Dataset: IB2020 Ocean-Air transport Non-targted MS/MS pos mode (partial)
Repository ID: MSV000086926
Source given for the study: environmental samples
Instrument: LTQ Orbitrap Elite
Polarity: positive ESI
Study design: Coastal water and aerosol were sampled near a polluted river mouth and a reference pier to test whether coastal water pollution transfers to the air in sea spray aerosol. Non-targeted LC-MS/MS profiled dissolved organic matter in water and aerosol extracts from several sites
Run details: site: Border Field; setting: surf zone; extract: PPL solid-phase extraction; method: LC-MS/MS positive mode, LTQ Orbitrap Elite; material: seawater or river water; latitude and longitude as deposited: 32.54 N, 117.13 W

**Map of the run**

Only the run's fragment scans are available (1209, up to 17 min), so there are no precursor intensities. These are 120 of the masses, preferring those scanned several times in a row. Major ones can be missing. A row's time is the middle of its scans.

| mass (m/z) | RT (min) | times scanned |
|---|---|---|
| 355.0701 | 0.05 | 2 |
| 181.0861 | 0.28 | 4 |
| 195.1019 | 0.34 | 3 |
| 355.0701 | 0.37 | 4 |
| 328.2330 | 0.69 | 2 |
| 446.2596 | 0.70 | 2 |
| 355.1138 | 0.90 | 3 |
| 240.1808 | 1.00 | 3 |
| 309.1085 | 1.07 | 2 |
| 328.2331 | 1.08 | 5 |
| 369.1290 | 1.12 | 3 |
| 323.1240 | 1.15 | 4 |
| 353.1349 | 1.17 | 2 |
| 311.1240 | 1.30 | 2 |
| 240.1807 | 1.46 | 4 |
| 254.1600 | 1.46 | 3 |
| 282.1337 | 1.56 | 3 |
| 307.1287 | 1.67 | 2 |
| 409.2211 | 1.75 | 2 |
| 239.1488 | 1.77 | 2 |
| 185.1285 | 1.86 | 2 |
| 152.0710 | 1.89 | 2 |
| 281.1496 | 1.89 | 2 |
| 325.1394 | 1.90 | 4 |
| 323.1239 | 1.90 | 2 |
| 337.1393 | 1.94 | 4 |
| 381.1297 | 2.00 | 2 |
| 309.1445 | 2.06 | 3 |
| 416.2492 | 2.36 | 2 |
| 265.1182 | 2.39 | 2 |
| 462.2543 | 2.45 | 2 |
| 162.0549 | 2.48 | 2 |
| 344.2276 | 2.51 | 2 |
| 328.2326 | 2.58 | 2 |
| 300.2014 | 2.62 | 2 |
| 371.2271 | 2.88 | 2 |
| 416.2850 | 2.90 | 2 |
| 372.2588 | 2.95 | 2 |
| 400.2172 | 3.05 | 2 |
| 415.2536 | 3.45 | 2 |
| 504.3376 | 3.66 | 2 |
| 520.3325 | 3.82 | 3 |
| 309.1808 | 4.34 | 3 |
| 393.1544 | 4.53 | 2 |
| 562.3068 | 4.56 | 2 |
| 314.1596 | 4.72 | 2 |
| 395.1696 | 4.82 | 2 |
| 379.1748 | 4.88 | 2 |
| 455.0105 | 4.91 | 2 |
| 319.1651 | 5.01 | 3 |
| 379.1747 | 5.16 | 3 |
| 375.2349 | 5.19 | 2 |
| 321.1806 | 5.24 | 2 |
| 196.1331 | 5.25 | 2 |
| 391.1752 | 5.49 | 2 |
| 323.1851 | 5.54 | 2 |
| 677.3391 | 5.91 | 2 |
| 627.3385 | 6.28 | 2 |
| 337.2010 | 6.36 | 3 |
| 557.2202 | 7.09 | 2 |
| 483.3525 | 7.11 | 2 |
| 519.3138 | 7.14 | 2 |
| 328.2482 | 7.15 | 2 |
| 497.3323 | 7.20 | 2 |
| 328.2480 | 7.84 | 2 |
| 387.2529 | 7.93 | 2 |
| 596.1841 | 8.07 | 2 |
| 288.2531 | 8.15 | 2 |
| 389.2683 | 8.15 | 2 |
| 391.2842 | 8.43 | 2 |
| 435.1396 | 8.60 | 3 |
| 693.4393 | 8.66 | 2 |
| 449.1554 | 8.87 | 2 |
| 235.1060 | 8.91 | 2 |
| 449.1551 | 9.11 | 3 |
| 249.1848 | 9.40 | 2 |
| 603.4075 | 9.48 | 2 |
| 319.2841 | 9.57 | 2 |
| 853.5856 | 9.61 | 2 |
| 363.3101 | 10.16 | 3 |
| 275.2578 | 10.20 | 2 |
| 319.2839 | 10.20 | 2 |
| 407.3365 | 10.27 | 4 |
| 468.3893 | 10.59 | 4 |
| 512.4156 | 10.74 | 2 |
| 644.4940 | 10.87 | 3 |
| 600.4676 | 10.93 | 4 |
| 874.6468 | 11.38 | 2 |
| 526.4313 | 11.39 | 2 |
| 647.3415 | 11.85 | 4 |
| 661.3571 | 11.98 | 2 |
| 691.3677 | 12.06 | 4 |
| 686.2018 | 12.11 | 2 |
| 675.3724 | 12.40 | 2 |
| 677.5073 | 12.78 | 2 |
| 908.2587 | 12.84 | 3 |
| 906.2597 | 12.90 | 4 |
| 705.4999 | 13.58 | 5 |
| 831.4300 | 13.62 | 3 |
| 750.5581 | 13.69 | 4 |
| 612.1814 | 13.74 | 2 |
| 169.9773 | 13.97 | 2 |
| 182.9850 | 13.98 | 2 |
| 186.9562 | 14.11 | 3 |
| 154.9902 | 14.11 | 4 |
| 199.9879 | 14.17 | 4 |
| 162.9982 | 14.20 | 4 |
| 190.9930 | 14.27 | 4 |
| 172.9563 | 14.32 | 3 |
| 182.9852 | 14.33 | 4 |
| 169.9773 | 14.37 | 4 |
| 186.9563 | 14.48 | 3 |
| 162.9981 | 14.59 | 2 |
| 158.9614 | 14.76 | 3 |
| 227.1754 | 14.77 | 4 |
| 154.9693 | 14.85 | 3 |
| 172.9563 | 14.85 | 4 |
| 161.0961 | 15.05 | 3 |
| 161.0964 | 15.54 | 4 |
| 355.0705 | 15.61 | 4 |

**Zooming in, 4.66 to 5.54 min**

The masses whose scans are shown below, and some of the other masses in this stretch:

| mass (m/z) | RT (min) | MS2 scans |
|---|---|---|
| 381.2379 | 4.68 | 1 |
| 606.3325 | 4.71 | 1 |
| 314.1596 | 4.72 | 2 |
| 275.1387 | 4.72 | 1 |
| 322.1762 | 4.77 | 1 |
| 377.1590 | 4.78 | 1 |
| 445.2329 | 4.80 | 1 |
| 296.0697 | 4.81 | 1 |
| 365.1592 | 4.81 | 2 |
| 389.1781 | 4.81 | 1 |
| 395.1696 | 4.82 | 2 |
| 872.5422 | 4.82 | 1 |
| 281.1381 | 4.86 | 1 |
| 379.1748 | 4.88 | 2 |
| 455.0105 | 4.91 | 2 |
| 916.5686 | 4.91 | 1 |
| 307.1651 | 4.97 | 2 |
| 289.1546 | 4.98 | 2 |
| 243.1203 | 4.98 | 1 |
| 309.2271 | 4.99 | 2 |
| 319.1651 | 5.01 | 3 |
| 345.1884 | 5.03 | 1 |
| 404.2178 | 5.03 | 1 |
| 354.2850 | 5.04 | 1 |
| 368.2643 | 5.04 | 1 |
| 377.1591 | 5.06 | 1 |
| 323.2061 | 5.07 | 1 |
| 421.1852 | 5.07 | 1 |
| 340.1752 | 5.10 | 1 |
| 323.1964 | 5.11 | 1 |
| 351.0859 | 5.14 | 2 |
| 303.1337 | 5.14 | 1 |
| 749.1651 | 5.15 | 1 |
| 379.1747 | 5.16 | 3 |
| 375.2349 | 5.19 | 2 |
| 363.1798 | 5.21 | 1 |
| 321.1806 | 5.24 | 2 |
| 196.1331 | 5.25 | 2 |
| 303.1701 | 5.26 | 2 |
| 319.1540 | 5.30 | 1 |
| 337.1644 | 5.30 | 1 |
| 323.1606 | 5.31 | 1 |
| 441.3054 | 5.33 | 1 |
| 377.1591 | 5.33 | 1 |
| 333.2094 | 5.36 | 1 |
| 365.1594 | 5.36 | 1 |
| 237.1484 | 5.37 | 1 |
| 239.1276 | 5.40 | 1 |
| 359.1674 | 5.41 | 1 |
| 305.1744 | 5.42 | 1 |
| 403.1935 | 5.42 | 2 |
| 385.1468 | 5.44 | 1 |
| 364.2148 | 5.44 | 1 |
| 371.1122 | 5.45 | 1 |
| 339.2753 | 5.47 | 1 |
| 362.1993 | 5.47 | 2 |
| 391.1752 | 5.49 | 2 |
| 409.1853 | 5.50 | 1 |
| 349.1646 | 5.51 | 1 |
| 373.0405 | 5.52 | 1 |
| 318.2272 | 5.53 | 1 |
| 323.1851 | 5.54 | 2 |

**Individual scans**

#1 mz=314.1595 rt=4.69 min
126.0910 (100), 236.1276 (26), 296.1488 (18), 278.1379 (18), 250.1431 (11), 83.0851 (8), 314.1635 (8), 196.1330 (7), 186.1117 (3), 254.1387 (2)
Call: Ion formula C15H24NO6+; adduct and structure open.
Peaks:
  83.0851 C6H11+
  126.0910 C7H12NO+
  196.1330 C11H18NO2+
  236.1276 C13H18NO3+
  250.1431 C14H20NO3+
  278.1379 C15H20NO4+
  296.1488 C15H22NO5+

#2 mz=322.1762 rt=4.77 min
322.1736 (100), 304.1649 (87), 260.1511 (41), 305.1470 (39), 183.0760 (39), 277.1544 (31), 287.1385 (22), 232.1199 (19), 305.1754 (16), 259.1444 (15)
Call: Ion formula C16H24N3O4+; adduct and structure open.
Peaks:
  183.0760 C8H11N2O3+
  232.1199 C13H16N2O2+•
  260.1511 C15H20N2O2+•
  277.1544 C15H21N2O3+
  287.1385 C16H19N2O3+
  304.1649 C16H22N3O3+
  322.1736 C16H24N3O4+ (precursor)

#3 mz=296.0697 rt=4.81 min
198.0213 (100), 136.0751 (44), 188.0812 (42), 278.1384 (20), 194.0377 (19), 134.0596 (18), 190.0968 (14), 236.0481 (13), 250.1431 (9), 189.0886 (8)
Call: Tentative: Acetyl-sulfamethoxazole (C12H13N3O4S, [M+H]+), O=C(C)Nc1ccc(S(=O)(=O)Nc2cc(C)on2)cc1, or a close isomer.
Peaks:
  134.0596 C8H8NO+
  136.0751 C8H10NO+
  188.0812 C10H10N3O+
  190.0968 C10H12N3O+
  194.0377 C8H8N3OS+
  198.0213 C8H8NO3S+
  236.0481 C10H10N3O2S+

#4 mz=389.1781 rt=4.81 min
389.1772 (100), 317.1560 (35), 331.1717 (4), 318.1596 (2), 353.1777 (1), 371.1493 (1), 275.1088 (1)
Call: Likely formula C16H30O9 ([M+Na]+, ion C16H30NaO9+).
Peaks:
  317.1560 C13H26NaO7+
  331.1717 C14H28NaO7+
  389.1772 C16H30NaO9+ (precursor)
Candidates for C16H30O9 [M+Na]+, with the chance of each:
  C=COCCOCCOCCOCCOCCOCCOCC(=O)O 0.15
  none of these 0.85

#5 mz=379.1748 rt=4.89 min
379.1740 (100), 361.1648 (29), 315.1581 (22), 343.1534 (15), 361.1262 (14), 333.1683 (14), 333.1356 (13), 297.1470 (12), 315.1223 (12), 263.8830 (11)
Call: Likely formula C20H26O7 ([M+H]+, ion C20H27O7+).
Peaks:
  297.1470 C19H21O3+
  315.1223 C18H19O5+
  315.1581 C19H23O4+
  333.1683 C19H25O5+
  343.1534 C20H23O5+
  379.1740 C20H27O7+ (precursor)

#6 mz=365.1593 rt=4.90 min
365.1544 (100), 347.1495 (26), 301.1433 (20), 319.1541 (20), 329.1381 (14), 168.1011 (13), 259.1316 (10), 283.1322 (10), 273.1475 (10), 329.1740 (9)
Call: Neutral losses: 2 H2O to 329.1381, CH2O2 to 319.1541, CH2O2 + H2O to 301.1433. No confident formula. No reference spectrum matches.

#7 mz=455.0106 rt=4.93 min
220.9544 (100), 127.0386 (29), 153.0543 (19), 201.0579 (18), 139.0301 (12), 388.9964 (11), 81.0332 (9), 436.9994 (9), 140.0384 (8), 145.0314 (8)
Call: By mass alone: 153.0543 C8H9O3+, 127.0386 C6H7O3+, 81.0332 C5H5O+. No confident formula. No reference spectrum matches.

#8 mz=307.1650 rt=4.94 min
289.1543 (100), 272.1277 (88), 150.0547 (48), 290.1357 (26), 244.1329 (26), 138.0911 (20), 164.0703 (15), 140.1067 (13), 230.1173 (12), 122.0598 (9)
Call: Ion formula C16H23N2O4+; adduct and structure open.
Peaks:
  122.0598 C7H8NO+
  138.0911 C8H12NO+
  140.1067 C8H14NO+
  150.0547 C8H8NO2+
  164.0703 C9H10NO2+
  230.1173 C14H16NO2+
  244.1329 C15H18NO2+
  272.1277 C16H18NO3+
  289.1543 C16H21N2O3+

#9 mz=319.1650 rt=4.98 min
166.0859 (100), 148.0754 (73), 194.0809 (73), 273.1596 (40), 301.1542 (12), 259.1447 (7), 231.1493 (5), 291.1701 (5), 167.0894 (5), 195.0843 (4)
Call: Likely formula C17H22N2O4 ([M+H]+, ion C17H23N2O4+).
Peaks:
  148.0754 C9H10NO+
  166.0859 C9H12NO2+
  194.0809 C10H12NO3+
  231.1493 C14H19N2O+
  273.1596 C16H21N2O2+
  291.1701 C16H23N2O3+
  301.1542 C17H21N2O3+

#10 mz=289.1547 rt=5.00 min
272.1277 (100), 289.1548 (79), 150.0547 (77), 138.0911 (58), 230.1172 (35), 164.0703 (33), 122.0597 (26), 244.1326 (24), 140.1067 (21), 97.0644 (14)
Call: Ion formula C16H21N2O3+; adduct and structure open.
Peaks:
  97.0644 C6H9O+
  122.0597 C7H8NO+
  138.0911 C8H12NO+
  140.1067 C8H14NO+
  150.0547 C8H8NO2+
  164.0703 C9H10NO2+
  230.1172 C14H16NO2+
  244.1326 C15H18NO2+
  272.1277 C16H18NO3+
  289.1548 C16H21N2O3+ (precursor)

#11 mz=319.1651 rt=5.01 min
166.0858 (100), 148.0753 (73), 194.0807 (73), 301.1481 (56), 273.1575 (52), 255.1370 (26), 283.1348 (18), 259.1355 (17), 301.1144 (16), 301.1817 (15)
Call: Ranked ion formulas (unconfirmed): C17H23N2O4+ 0.66. The first would be C17H22N2O4 as [M+H]+. If C17H23N2O4+: fragments: 194.0807 C10H12NO3+, 166.0858 C9H12NO2+, 148.0753 C9H10NO+. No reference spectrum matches.

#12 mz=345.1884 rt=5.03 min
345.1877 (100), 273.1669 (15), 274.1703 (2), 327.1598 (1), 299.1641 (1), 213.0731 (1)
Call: Ion formula probably C15H30NaO7+.
Peaks:
  273.1669 C12H26NaO5+
  345.1877 C15H30NaO7+ (precursor)

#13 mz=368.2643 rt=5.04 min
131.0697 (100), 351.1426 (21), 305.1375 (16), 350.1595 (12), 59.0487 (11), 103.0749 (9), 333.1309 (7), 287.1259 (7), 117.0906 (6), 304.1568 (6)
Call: Ion formula probably C17H38NO7+.
Peaks:
  59.0487 C3H7O+
  103.0749 C5H11O2+
  117.0906 C6H13O2+
  131.0697 C6H11O3+

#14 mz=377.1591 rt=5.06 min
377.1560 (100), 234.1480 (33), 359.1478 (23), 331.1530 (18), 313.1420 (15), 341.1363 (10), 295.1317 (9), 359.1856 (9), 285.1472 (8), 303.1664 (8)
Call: Ion formula C20H25O7+; adduct and structure open. A better scan would help confirm this.
Peaks:
  285.1472 C18H21O3+
  295.1317 C19H19O3+
  313.1420 C19H21O4+
  331.1530 C19H23O5+
  341.1363 C20H21O5+
  359.1478 C20H23O6+
  377.1560 C20H25O7+ (precursor)

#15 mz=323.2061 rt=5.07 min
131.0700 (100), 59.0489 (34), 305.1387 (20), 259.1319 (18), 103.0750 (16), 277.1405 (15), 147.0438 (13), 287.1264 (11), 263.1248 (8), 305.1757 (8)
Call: Likely formula C15H30O7 ([M+H]+, ion C15H31O7+). This ion alone may not settle the call.
Peaks:
  59.0489 C3H7O+
  103.0750 C5H11O2+
  131.0700 C6H11O3+
  147.0438 C9H7O2+

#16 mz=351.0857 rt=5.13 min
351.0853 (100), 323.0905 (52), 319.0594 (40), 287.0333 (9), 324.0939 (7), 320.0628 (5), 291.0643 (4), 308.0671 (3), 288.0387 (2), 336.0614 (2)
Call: Ion formula C20H15O6+; adduct and structure open.
Peaks:
  291.0643 C18H11O4+
  319.0594 C19H11O5+
  323.0905 C19H15O5+
  351.0853 C20H15O6+ (precursor)

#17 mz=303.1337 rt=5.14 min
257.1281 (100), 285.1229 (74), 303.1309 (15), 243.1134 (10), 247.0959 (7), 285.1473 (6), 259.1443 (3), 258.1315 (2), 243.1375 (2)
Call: Likely formula C16H18N2O4 ([M+H]+, ion C16H19N2O4+).
Peaks:
  247.0959 C14H15O4+
  257.1281 C15H17N2O2+
  285.1229 C16H17N2O3+
  303.1309 C16H19N2O4+ (precursor)
Candidates for C16H18N2O4 [M+H]+, with the chance of each:
  C=CC1=C(C)C(=CC2=C(C)C(CCC(=O)O)C(=O)N2)NC1=O 0.08
  CCC1=C(C)C(=O)NC1=CC1=NC(=O)C(CCC(=O)O)=C1C (in silico) 0.03
  none of these 0.89

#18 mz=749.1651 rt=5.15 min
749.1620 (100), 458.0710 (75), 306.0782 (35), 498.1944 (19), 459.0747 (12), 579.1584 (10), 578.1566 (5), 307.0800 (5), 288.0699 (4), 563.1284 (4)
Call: Ion formula C37H37N2O9S3+; adduct and structure open.
Peaks:
  288.0699 C11H14NO8+
  306.0782 C15H16NO4S+
  458.0710 C22H20NO6S2+
  498.1944 C27H32NO6S+
  563.1284 C29H27N2O6S2+
  749.1620 C37H37N2O9S3+ (precursor)

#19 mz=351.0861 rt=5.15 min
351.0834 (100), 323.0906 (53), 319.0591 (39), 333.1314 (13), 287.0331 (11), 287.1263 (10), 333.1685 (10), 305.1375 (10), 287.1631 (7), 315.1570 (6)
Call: Neutral losses: CO to 323.0906, CH4O to 319.0591. Ranked ion formulas (unconfirmed): C20H15O6+ 0.25. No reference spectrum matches.

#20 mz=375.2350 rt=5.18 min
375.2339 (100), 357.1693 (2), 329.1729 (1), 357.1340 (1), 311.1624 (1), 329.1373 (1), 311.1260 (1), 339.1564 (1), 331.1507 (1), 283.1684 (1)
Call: Ion formula C17H36NaO7+; adduct and structure open. This ion alone may not settle the call.

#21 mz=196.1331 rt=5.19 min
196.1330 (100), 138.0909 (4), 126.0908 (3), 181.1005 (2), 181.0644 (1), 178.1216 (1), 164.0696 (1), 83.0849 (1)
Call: Ion formula C11H18NO2+; adduct and structure open.
Peaks:
  83.0849 C6H11+
  126.0908 C7H12NO+
  138.0909 C8H12NO+
  178.1216 C11H16NO+
  196.1330 C11H18NO2+ (precursor)

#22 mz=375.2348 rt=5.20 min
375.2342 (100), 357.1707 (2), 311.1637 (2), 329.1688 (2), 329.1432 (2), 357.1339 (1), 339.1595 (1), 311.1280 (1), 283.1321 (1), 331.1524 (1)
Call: Ion formula C17H36NaO7+; adduct and structure open. This ion alone may not settle the call.

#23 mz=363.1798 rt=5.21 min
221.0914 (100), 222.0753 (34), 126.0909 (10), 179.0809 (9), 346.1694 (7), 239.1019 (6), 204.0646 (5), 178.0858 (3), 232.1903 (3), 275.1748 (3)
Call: Ion formula C20H27O6+; adduct and structure open. A better scan would help confirm this. Much of the strong signal is not assigned to this ion.

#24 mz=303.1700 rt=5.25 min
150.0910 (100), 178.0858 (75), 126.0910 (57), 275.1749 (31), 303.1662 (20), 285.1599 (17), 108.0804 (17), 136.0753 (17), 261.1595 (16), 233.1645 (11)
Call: Ion formula C17H23N2O3+; adduct and structure open.
Peaks:
  108.0804 C7H10N+
  126.0910 C7H12NO+
  136.0753 C8H10NO+
  150.0910 C9H12NO+
  178.0858 C10H12NO2+
  233.1645 C14H21N2O+
  261.1595 C15H21N2O2+
  275.1749 C16H23N2O2+
  303.1662 C17H23N2O3+ (precursor)

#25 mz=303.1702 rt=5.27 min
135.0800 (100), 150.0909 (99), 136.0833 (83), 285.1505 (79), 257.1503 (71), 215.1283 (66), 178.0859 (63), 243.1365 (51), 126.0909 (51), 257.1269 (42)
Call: Neutral losses: C2H6O to 257.1269. By mass alone: 150.0909 C9H12NO+, 135.0800 C9H11O+, 126.0909 C7H12NO+. Ranked ion formulas (unconfirmed): C17H23N2O3+ 0.47. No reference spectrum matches.

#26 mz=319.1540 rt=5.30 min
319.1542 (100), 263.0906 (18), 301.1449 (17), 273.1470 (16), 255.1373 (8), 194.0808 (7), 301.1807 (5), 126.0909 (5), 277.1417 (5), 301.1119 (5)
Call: Ion formula C18H23O5+; adduct and structure open.
Peaks:
  255.1373 C17H19O2+
  263.0906 C14H15O5+
  273.1470 C17H21O3+
  277.1417 C16H21O4+
  319.1542 C18H23O5+ (precursor)

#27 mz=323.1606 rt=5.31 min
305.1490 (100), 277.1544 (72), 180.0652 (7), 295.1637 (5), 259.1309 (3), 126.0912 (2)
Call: Likely formula C16H22N2O5 ([M+H]+, ion C16H23N2O5+).
Peaks:
  180.0652 C9H10NO3+
  277.1544 C15H21N2O3+
  295.1637 C15H23N2O4+
  305.1490 C16H21N2O4+

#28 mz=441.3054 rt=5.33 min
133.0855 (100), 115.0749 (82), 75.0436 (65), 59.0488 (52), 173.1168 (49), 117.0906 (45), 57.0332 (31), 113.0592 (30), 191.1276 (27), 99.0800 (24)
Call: Likely formula C21H44O9 ([M+H]+, ion C21H45O9+).
Peaks:
  57.0332 C3H5O+
  59.0488 C3H7O+
  75.0436 C3H7O2+
  99.0800 C6H11O+
  113.0592 C6H9O2+
  115.0749 C6H11O2+
  117.0906 C6H13O2+
  133.0855 C6H13O3+
  173.1168 C9H17O3+
  191.1276 C9H19O4+

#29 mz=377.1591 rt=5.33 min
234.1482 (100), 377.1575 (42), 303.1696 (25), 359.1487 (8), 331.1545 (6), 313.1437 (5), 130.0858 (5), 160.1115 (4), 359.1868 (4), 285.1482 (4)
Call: Likely formula C20H24O7 ([M+H]+, ion C20H25O7+).

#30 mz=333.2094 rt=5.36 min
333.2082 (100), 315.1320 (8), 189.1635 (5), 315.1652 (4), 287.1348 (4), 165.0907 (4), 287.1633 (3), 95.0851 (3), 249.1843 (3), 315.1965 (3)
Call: By mass alone: 95.0851 C7H11+. No confident formula. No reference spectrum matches.

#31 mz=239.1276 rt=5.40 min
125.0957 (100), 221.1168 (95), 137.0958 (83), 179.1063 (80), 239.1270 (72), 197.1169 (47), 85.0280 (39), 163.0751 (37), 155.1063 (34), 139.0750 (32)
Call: Likely formula C13H18O4 ([M+H]+, ion C13H19O4+).
Peaks:
  85.0280 C4H5O2+
  125.0957 C8H13O+
  137.0958 C9H13O+
  139.0750 C8H11O2+
  155.1063 C9H15O2+
  163.0751 C10H11O2+
  179.1063 C11H15O2+
  197.1169 C11H17O3+
  221.1168 C13H17O3+
  239.1270 C13H19O4+ (precursor)

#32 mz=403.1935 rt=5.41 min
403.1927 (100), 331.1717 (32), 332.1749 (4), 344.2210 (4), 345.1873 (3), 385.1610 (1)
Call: Ion formula probably C17H32NaO9+.
Peaks:
  331.1717 C14H28NaO7+
  345.1873 C15H30NaO7+
  403.1927 C17H32NaO9+ (precursor)
Candidates for C17H32O9 [M+Na]+, with the chance of each:
  COC1C(COCC(C)C)OC(OCCC(=O)O)C(OCCO)C1OC 0.09
  C=COCCOCCOCCOCCOCCOCCOCCC(=O)O 0.04
  none of these 0.87

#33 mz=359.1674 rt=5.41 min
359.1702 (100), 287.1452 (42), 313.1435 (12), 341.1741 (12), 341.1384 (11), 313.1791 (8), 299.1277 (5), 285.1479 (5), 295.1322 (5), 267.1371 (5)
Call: Ranked ion formulas (unconfirmed): C21H27O3S+ 0.11. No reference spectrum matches.

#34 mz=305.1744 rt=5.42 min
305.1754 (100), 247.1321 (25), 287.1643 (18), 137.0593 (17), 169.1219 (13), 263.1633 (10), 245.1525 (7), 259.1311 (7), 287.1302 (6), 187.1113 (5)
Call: Ion formula C18H25O4+; adduct and structure open.
Peaks:
  137.0593 C8H9O2+
  169.1219 C10H17O2+
  187.1113 C13H15O+
  245.1525 C16H21O2+
  247.1321 C15H19O3+
  259.1311 C16H19O3+
  263.1633 C16H23O3+
  305.1754 C18H25O4+ (precursor)

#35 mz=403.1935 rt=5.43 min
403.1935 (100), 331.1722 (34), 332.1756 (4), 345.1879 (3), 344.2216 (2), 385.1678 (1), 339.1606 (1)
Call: Likely formula C17H32O9 ([M+Na]+, ion C17H32NaO9+). Class: Carboxylic acids and derivatives.
Peaks:
  331.1722 C14H28NaO7+
  345.1879 C15H30NaO7+
  403.1935 C17H32NaO9+ (precursor)
Candidates for C17H32O9 [M+Na]+, with the chance of each:
  C=CCOCCOCCOCCOCCOCCOCCOCC(=O)O 0.21
  C=COCCOCCOCCOCCOCCOCCOCCC(=O)O 0.13
  C=CC(=O)OCCOCCOCCOCCOCCOCCOCCO 0.04
  none of these 0.62

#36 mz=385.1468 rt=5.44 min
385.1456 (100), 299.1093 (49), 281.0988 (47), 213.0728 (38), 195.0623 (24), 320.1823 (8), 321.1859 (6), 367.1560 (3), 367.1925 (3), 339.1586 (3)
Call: [M+Na]+ of C16H26O9, probably CC(O)CC(=O)OC(C)CC(=O)OC(C)CC(=O)OC(C)CC(=O)O.
Peaks:
  195.0623 C8H12NaO4+
  213.0728 C8H14NaO5+
  281.0988 C12H18NaO6+
  299.1093 C12H20NaO7+
  385.1456 C16H26NaO9+ (precursor)
Candidates for C16H26O9 [M+Na]+, with the chance of each:
  CC(O)CC(=O)OC(C)CC(=O)OC(C)CC(=O)OC(C)CC(=O)O 0.77
  none of these 0.23

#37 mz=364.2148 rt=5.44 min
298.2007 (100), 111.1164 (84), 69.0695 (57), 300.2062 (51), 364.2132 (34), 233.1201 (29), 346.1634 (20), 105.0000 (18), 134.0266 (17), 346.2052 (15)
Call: Ion formula probably C17H34NO5S+.
Peaks:
  69.0695 C5H9+
  105.0000 C3H5O2S+
  111.1164 C8H15+
  134.0266 C4H8NO2S+
  233.1201 C11H21O3S+
  298.2007 C16H28NO4+
  364.2132 C17H34NO5S+ (precursor)

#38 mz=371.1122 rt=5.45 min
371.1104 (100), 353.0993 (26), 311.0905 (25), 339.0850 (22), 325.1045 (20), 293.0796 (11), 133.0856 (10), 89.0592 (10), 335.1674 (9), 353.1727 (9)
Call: Ion formula C20H19O7+; adduct and structure open.

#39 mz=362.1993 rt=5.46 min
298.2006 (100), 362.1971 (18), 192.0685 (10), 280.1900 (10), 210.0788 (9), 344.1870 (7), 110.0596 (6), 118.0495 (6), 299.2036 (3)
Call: Ion formula probably C17H32NO5S+. A better scan would help confirm this.
Peaks:
  110.0596 C6H8NO+
  118.0495 C4H8NO3+
  192.0685 C7H14NO3S+
  210.0788 C7H16NO4S+
  280.1900 C16H26NO3+
  298.2006 C16H28NO4+
  344.1870 C17H30NO4S+
  362.1971 C17H32NO5S+ (precursor)

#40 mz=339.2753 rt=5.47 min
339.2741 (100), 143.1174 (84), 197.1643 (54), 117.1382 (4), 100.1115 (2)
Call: Likely formula C18H34N4O2 ([M+H]+, ion C18H35N4O2+).
Peaks:
  117.1382 C6H17N2+
  143.1174 C7H15N2O+
  197.1643 C11H21N2O+
  339.2741 C18H35N4O2+ (precursor)
Candidates for C18H34N4O2 [M+H]+, with the chance of each:
  CC1(C)CC(N=C=O)CC(C)(CNC(=O)NCCCCCCN)C1 (in silico) 0.19
  none of these 0.81

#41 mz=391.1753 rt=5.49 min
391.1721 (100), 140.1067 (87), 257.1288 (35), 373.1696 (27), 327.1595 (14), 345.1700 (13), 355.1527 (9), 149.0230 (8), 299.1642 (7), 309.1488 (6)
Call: Likely formula C21H26O7 ([M+H]+, ion C21H27O7+).

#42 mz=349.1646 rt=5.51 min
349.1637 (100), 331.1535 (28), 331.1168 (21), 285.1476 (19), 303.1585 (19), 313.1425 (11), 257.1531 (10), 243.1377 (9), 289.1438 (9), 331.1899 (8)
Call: Ion formula C19H25O6+; adduct and structure open.
Peaks:
  243.1377 C16H19O2+
  257.1531 C17H21O2+
  285.1476 C18H21O3+
  303.1585 C18H23O4+
  313.1425 C19H21O4+
  331.1535 C19H23O5+
  349.1637 C19H25O6+ (precursor)

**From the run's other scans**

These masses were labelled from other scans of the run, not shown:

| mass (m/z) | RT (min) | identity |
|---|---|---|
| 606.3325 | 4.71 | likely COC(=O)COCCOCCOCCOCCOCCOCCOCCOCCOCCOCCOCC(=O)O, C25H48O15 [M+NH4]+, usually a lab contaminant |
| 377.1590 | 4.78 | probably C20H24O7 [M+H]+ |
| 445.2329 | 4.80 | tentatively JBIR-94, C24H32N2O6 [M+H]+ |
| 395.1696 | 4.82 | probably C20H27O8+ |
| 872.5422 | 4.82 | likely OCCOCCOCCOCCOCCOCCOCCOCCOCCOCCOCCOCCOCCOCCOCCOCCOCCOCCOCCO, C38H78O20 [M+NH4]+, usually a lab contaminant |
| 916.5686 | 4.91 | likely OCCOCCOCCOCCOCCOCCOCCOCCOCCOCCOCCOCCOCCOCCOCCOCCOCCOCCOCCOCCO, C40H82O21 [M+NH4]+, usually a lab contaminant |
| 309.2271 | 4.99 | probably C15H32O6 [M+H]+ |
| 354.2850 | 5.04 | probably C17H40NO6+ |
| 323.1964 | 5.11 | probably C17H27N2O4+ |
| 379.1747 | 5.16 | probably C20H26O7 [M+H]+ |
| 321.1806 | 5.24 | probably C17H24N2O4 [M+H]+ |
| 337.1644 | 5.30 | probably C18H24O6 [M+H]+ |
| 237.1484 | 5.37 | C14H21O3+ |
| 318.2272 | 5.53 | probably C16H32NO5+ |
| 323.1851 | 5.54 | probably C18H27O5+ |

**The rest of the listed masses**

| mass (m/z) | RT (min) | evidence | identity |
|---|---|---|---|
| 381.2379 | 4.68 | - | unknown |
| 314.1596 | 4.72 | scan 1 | C15H24NO6+ |
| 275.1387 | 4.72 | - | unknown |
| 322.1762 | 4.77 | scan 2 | C16H24N3O4+ |
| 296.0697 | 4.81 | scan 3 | tentatively Acetyl-sulfamethoxazole or an isomer, C12H13N3O4S [M+H]+ |
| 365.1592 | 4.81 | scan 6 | unknown |
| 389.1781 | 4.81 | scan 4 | probably C16H30O9 [M+Na]+ |
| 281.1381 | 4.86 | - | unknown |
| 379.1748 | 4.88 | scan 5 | probably C20H26O7 [M+H]+ |
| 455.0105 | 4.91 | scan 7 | unknown |
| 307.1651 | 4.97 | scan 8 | C16H23N2O4+ |
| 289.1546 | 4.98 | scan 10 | C16H21N2O3+ |
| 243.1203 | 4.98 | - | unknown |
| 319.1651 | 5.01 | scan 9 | probably C17H22N2O4 [M+H]+ |
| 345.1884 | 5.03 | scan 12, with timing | probably [M+Na]+ of the molecule that gives 323.2061 (C15H30O7) |
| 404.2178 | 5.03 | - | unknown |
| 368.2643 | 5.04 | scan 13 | tentatively C17H38NO7+ |
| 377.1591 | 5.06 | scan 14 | probably C20H25O7+ |
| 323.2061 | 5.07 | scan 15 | probably C15H30O7 [M+H]+ |
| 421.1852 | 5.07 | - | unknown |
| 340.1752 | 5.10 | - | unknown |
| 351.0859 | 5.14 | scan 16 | C20H15O6+ |
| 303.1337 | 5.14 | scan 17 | probably C16H18N2O4 [M+H]+ |
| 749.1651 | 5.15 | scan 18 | C37H37N2O9S3+ |
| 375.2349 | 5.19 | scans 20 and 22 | probably C17H36NaO7+ |
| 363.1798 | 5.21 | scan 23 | probably C20H27O6+ (the spectrum may be mixed) |
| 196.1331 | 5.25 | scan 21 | C11H18NO2+ |
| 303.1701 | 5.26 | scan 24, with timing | probably [M+H-H2O]+ of the molecule that gives 321.1806 (C17H24N2O4) |
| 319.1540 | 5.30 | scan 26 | C18H23O5+ |
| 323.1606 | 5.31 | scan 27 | probably C16H22N2O5 [M+H]+ |
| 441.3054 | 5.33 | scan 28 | probably C21H44O9 [M+H]+ |
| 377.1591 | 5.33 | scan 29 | probably C20H24O7 [M+H]+ |
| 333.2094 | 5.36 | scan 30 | unknown |
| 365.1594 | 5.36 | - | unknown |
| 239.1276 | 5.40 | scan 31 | probably C13H18O4 [M+H]+ |
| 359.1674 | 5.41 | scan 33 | unknown |
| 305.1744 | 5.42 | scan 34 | C18H25O4+ |
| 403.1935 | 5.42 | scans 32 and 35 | probably C17H32O9 [M+Na]+ |
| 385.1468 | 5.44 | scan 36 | likely CC(O)CC(=O)OC(C)CC(=O)OC(C)CC(=O)OC(C)CC(=O)O, C16H26O9 [M+Na]+ |
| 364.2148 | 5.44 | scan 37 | tentatively C17H34NO5S+ |
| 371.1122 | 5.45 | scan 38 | probably C20H19O7+ |
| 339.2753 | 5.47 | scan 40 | probably C18H34N4O2 [M+H]+ |
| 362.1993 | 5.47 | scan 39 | tentatively C17H32NO5S+ |
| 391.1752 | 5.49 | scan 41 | probably C21H26O7 [M+H]+ |
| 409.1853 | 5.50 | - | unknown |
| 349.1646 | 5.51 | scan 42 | C19H25O6+ |
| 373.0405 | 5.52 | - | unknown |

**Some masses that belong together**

- At 5.07 min, 2 masses probably come from one molecule, C15H30O7: 323.2061 [M+H]+ and 345.1884 [M+Na]+.
- At 5.24 min, 2 masses probably come from one molecule, C17H24N2O4: 321.1806 [M+H]+ and 303.1701 [M+H-H2O]+.